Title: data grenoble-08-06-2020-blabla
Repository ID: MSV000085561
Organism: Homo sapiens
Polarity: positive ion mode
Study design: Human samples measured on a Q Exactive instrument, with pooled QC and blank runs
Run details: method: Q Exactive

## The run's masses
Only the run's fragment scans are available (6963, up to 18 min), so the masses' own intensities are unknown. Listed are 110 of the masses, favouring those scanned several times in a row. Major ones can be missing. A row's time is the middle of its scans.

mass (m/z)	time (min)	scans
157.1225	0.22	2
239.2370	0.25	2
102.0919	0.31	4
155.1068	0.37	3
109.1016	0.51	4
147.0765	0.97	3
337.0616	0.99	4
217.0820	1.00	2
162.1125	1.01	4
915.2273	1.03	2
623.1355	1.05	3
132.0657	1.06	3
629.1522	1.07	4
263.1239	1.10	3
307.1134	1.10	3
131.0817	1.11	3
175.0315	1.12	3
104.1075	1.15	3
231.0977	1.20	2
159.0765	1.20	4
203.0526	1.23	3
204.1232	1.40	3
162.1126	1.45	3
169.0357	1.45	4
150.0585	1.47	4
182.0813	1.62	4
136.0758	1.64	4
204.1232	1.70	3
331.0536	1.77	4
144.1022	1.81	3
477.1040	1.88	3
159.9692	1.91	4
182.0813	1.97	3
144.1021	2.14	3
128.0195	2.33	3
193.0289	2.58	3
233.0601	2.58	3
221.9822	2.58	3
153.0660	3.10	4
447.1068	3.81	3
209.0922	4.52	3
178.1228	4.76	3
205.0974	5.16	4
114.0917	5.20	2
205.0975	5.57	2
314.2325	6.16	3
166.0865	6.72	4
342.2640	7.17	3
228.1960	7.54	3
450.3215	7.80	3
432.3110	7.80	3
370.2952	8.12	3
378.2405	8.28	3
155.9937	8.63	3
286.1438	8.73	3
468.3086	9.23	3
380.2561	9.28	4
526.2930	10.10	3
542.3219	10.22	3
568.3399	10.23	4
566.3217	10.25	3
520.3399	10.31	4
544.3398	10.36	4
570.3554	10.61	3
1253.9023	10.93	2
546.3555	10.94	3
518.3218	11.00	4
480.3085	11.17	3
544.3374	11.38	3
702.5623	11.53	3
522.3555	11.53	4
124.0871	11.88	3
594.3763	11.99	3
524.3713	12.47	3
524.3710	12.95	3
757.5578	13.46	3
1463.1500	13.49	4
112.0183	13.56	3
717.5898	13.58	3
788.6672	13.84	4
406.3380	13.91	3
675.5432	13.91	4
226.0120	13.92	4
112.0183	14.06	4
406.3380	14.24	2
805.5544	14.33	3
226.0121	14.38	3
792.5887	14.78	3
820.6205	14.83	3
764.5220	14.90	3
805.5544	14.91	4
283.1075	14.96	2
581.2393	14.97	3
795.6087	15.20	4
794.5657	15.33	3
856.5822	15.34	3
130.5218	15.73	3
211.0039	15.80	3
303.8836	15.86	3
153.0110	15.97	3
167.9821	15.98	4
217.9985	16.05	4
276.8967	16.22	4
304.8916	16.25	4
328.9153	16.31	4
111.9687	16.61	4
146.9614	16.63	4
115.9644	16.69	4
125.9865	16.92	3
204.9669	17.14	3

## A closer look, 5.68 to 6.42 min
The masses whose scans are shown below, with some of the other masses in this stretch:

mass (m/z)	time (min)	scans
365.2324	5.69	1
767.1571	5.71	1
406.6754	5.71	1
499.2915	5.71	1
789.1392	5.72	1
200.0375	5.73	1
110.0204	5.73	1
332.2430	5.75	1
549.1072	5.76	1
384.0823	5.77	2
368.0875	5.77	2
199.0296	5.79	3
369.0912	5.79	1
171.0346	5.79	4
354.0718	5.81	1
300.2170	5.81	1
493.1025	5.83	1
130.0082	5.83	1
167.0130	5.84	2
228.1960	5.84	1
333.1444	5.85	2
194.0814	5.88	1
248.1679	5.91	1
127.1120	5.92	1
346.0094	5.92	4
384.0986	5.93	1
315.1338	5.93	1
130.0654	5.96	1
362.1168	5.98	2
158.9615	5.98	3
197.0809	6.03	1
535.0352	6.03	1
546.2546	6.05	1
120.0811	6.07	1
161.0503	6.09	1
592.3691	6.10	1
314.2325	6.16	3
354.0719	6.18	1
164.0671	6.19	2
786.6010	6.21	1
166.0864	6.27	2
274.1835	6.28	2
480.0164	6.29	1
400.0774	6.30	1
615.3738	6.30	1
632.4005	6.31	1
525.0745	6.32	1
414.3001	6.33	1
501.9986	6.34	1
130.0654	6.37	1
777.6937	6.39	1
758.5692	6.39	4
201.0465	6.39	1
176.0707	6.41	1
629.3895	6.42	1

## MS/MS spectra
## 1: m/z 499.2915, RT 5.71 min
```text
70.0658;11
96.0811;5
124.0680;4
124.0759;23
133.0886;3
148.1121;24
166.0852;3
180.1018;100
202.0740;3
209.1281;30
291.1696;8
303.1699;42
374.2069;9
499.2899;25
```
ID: Small ions: 124.0759 C7H10NO+, 70.0658 C4H8N+.

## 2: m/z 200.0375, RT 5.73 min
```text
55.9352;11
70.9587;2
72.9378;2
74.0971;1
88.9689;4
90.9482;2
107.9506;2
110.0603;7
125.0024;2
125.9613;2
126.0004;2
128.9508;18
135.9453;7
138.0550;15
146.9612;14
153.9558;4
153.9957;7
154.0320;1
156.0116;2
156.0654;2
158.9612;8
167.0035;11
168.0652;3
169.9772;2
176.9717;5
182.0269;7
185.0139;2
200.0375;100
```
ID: Losses from the precursor: H2O to 182.0269, C2H6O to 153.9957. Ion formula C8H10NO3S+; adduct and structure open. This scan alone may not settle the call.

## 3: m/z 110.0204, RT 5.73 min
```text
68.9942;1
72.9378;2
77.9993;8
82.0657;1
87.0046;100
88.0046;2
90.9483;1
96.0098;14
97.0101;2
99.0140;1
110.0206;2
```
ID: Likely inorganic or metal-containing ion. Confidence 0.92.

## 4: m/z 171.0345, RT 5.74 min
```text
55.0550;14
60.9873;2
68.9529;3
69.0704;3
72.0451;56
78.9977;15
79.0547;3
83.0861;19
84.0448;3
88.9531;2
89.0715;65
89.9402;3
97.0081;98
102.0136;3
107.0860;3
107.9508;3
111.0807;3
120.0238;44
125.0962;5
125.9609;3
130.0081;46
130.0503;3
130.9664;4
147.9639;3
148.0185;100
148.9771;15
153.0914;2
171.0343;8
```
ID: Unknown.

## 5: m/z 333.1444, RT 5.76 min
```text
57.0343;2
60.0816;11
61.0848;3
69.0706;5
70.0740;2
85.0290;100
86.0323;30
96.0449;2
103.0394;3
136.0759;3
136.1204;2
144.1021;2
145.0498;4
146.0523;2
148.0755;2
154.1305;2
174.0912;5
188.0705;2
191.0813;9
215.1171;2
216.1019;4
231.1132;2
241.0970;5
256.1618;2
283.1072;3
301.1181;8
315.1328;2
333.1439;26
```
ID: Ion C17H21N2O5+, likely [M+H]+ of C17H20N2O5; structure open. This scan alone may not settle the call. Confidence 0.74.

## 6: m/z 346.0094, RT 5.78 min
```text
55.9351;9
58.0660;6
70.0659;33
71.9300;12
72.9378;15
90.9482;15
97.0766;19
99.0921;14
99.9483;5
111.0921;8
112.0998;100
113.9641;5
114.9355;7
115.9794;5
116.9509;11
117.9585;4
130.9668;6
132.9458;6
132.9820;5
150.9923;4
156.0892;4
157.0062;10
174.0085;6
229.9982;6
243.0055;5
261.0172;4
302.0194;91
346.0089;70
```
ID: Reads as iron adduct ion (FeC10H14N2O8+). Confidence 0.67.

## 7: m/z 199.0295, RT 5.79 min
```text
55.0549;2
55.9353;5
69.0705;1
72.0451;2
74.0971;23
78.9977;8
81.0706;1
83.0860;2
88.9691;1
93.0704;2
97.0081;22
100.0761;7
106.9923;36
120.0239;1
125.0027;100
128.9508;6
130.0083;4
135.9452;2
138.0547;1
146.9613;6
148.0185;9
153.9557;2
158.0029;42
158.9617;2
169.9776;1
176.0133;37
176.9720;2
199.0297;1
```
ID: Unassigned.

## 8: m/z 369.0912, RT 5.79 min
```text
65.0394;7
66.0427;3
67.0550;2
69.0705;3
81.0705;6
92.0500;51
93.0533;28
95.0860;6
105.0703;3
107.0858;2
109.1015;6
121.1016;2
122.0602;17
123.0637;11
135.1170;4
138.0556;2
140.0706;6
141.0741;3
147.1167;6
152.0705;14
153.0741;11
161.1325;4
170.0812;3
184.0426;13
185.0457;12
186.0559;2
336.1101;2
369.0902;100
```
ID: Small ions: 122.0602 C7H8NO+, 109.1015 C8H13+, 95.0860 C7H11+, 92.0500 C6H6N+, 65.0394 C5H5+.

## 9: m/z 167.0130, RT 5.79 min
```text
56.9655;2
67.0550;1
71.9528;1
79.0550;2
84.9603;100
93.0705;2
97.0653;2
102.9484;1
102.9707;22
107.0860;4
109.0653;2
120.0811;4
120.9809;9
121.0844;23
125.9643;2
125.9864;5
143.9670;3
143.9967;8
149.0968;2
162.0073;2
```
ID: Reads as calcium adduct ion (CaC5H7N2O2+). This scan alone may not settle the call. Confidence 0.74.

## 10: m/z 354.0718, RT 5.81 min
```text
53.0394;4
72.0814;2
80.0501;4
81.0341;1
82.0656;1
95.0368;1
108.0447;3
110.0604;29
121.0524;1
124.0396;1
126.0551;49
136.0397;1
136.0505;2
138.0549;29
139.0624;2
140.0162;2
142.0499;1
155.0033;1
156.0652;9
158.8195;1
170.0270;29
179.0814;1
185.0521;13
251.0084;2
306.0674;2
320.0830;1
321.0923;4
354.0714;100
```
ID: [M+H]+ of C15H13F2N3O3S, probably 4'-O-Demethyl pantoprazole sulfide, COc1c(CSc2nc3ccc(OC(F)F)cc3[nH]2)[nH]ccc1=O. Confidence 0.70. Likely class: Benzimidazoles.
Chance of each structure for C15H13F2N3O3S [M+H]+: 0.70 4'-O-Demethyl pantoprazole sulfide, COc1c(CSc2nc3ccc(OC(F)F)cc3[nH]2)[nH]ccc1=O; 0.30 none of these

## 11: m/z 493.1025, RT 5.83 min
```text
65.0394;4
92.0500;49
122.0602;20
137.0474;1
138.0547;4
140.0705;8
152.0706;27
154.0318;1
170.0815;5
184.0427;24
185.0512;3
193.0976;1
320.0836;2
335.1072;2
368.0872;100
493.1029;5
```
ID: Small ions: 122.0602 C7H8NO+, 92.0500 C6H6N+.

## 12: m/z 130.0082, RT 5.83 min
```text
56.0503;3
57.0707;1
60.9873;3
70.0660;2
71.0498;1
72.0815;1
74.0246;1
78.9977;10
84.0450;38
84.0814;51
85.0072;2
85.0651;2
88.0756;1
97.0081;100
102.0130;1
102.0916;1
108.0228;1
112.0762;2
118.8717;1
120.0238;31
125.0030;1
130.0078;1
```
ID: Reads as aluminium adduct ion (AlC3H5NO3+). Confidence 0.52.

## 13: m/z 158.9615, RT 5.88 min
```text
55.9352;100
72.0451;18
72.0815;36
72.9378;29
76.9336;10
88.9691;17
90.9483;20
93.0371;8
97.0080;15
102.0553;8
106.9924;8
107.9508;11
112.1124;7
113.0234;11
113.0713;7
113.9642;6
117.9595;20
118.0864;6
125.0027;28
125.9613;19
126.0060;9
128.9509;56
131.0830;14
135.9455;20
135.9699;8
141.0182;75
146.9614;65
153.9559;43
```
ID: Likely salt cluster ion. Confidence 0.97.

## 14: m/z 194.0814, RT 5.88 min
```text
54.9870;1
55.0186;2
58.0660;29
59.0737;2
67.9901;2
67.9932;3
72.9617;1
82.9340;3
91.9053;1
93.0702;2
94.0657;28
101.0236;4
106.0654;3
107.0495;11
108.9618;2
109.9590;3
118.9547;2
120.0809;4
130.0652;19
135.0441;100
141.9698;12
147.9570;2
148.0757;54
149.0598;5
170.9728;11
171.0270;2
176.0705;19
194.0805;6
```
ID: Losses from the precursor: H2O to 176.0705, CH2O2 to 148.0757, CH2O2 + H2O to 130.0652. [M+H]+ of C10H11NO3; best candidate, uncertain: 4-Anilino-4-oxobutanoic acid, O=C(O)CCC(=O)Nc1ccccc1. Confidence 0.54.
Chance of each structure for C10H11NO3 [M+H]+: 0.54 4-Anilino-4-oxobutanoic acid, O=C(O)CCC(=O)Nc1ccccc1; 0.46 none of these

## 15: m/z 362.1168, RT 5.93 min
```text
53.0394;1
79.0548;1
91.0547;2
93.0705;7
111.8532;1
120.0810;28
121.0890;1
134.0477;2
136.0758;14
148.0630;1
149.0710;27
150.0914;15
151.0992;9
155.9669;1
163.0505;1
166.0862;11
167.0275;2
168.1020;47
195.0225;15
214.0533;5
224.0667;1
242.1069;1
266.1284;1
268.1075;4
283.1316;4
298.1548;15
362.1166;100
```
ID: Best structure, with high confidence: Omeprazole sulfone, COc1ccc2nc(S(=O)(=O)Cc3ncc(C)c(OC)c3C)[nH]c2c1 (C17H19N3O4S, [M+H]+). Confidence 0.93.
Chance of each structure for C17H19N3O4S [M+H]+: 0.93 Omeprazole sulfone, COc1ccc2nc(S(=O)(=O)Cc3ncc(C)c(OC)c3C)[nH]c2c1; 0.07 none of these

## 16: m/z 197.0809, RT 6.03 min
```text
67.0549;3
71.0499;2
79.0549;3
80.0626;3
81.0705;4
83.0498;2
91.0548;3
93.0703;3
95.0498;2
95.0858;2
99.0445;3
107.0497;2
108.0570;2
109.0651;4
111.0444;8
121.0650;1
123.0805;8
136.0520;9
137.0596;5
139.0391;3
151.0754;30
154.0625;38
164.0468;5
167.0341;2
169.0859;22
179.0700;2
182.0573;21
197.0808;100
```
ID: Ion C10H13O4+, likely [M+H]+ of C10H12O4; structure open. Confidence 0.97.
Chance of each structure for C10H12O4 [M+H]+: 0.07 2,6-dimethoxy-3,5-dimethylcyclohexa-2,5-diene-1,4-dione, COC1=C(C)C(=O)C(C)=C(OC)C1=O; 0.05 Aurantiogliocladin, COC1=C(OC)C(=O)C(C)=C(C)C1=O; 0.04 4,5-dimethoxy-3,6-dimethylcyclohexa-3,5-diene-1,2-dione, COC1=C(C)C(=O)C(=O)C(C)=C1OC; 0.84 none of these

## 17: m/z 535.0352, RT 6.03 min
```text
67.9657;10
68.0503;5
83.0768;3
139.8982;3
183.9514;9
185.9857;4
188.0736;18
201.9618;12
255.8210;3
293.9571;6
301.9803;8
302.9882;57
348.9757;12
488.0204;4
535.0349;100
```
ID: Level 4: C20H13FN8O5S | [M+K]+.

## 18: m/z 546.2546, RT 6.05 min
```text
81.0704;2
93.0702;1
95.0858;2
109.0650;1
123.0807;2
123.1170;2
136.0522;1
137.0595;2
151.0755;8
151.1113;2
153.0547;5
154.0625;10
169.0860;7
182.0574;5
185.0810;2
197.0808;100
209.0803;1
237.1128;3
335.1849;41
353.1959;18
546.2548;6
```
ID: Ion C25H40NO12+, likely [M+NH4]+ of C25H36O12; structure open. Confidence 0.91.

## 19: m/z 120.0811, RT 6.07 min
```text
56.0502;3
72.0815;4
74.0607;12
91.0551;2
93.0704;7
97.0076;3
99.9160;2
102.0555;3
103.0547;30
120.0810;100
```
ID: Ion formula C8H10N+; adduct and structure open. Confidence 1.00.

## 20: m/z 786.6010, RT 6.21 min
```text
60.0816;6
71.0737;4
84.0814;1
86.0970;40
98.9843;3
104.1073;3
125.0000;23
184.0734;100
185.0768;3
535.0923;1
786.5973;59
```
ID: [M+H]+ of PC 36:2, C44H84NO8P (rule-based lipid annotation). Sum composition; the individual chains are not resolved.

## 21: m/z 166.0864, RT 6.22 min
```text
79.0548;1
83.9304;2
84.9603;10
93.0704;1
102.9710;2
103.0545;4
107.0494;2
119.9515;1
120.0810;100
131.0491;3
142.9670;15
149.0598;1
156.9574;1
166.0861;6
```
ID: Ion formula C9H12NO2+; adduct and structure open. Confidence 1.00.

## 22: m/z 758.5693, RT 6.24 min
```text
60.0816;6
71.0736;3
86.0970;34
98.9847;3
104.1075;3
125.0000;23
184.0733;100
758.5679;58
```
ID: Level 3: PC 34:2 | C42H80NO8P | [M+H]+. Sum composition; the individual chains are not resolved.

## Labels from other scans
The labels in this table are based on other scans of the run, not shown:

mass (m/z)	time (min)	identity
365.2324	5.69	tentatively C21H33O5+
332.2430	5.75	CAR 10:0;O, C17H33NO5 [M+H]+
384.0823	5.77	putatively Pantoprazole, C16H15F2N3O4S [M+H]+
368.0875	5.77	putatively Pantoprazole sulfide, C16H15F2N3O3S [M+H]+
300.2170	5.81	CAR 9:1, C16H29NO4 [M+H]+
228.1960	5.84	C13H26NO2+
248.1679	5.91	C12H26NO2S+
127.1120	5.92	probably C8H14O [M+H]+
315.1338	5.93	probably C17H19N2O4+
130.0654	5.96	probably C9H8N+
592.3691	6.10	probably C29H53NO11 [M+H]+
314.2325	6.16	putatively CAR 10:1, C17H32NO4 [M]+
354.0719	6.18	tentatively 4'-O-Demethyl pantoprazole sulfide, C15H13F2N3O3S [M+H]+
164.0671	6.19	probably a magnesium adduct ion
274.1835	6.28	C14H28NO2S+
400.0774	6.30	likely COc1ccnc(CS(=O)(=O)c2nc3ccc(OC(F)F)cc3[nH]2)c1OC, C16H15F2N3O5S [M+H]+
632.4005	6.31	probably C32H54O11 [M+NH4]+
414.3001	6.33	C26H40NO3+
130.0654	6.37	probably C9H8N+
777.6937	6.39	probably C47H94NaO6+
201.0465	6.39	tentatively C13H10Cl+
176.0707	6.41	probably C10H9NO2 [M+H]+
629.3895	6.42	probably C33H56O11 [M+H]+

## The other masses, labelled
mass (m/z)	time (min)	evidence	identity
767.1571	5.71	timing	probably [2M+H]+ of the molecule that gives 384.0823 (putatively Pantoprazole)
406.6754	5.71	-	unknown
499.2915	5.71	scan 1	unknown
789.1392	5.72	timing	probably [2M+Na]+ of the molecule that gives 384.0823 (putatively Pantoprazole)
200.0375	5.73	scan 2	probably C8H10NO3S+
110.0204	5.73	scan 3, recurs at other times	probably an inorganic or metal-containing ion (perhaps background, or a peak's tail)
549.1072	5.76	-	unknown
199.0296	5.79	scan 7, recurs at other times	unknown (perhaps background, or a peak's tail)
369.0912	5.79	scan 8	unknown
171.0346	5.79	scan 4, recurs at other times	unknown (perhaps background, or a peak's tail)
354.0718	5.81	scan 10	likely 4'-O-Demethyl pantoprazole sulfide, C15H13F2N3O3S [M+H]+
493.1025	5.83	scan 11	unknown
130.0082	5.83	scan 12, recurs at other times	probably an aluminium adduct ion (perhaps background, or a peak's tail)
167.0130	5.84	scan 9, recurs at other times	probably a calcium adduct ion (perhaps background, or a peak's tail)
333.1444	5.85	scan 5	probably C17H20N2O5 [M+H]+
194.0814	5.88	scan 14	tentatively 4-Anilino-4-oxobutanoic acid, C10H11NO3 [M+H]+
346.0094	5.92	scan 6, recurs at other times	probably an iron adduct ion (perhaps background, or a peak's tail)
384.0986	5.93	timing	probably [M+Na]+ of the molecule that gives 362.1168 (Omeprazole sulfone)
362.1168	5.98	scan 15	Omeprazole sulfone, C17H19N3O4S [M+H]+
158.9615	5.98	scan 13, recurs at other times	probably a salt cluster ion (perhaps background, or a peak's tail)
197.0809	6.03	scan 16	probably C10H12O4 [M+H]+
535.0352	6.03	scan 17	probably C20H13FN8O5S [M+K]+
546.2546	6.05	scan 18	probably C25H36O12 [M+NH4]+
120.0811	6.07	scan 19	C8H10N+
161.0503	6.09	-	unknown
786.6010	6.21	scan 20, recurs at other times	PC 36:2, C44H84NO8P [M+H]+ (perhaps background, or a peak's tail)
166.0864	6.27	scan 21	C9H12NO2+
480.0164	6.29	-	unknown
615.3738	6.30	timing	probably [M+H]+ of the molecule that gives 632.4005 (C32H54O11)
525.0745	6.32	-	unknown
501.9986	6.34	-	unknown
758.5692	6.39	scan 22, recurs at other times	PC 34:2, C42H80NO8P [M+H]+ (perhaps background, or a peak's tail)

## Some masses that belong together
- At 5.77 min, 3 masses probably come from one molecule, putatively Pantoprazole (C16H15F2N3O4S): 384.0823 [M+H]+, 767.1571 [2M+H]+ and 789.1392 [2M+Na]+.
- At 5.98 min, 2 masses probably come from one molecule, Omeprazole sulfone (C17H19N3O4S): 362.1168 [M+H]+ and 384.0986 [M+Na]+.
- At 6.31 min, 2 masses probably come from one molecule, C32H54O11: 632.4005 [M+NH4]+ and 615.3738 [M+H]+.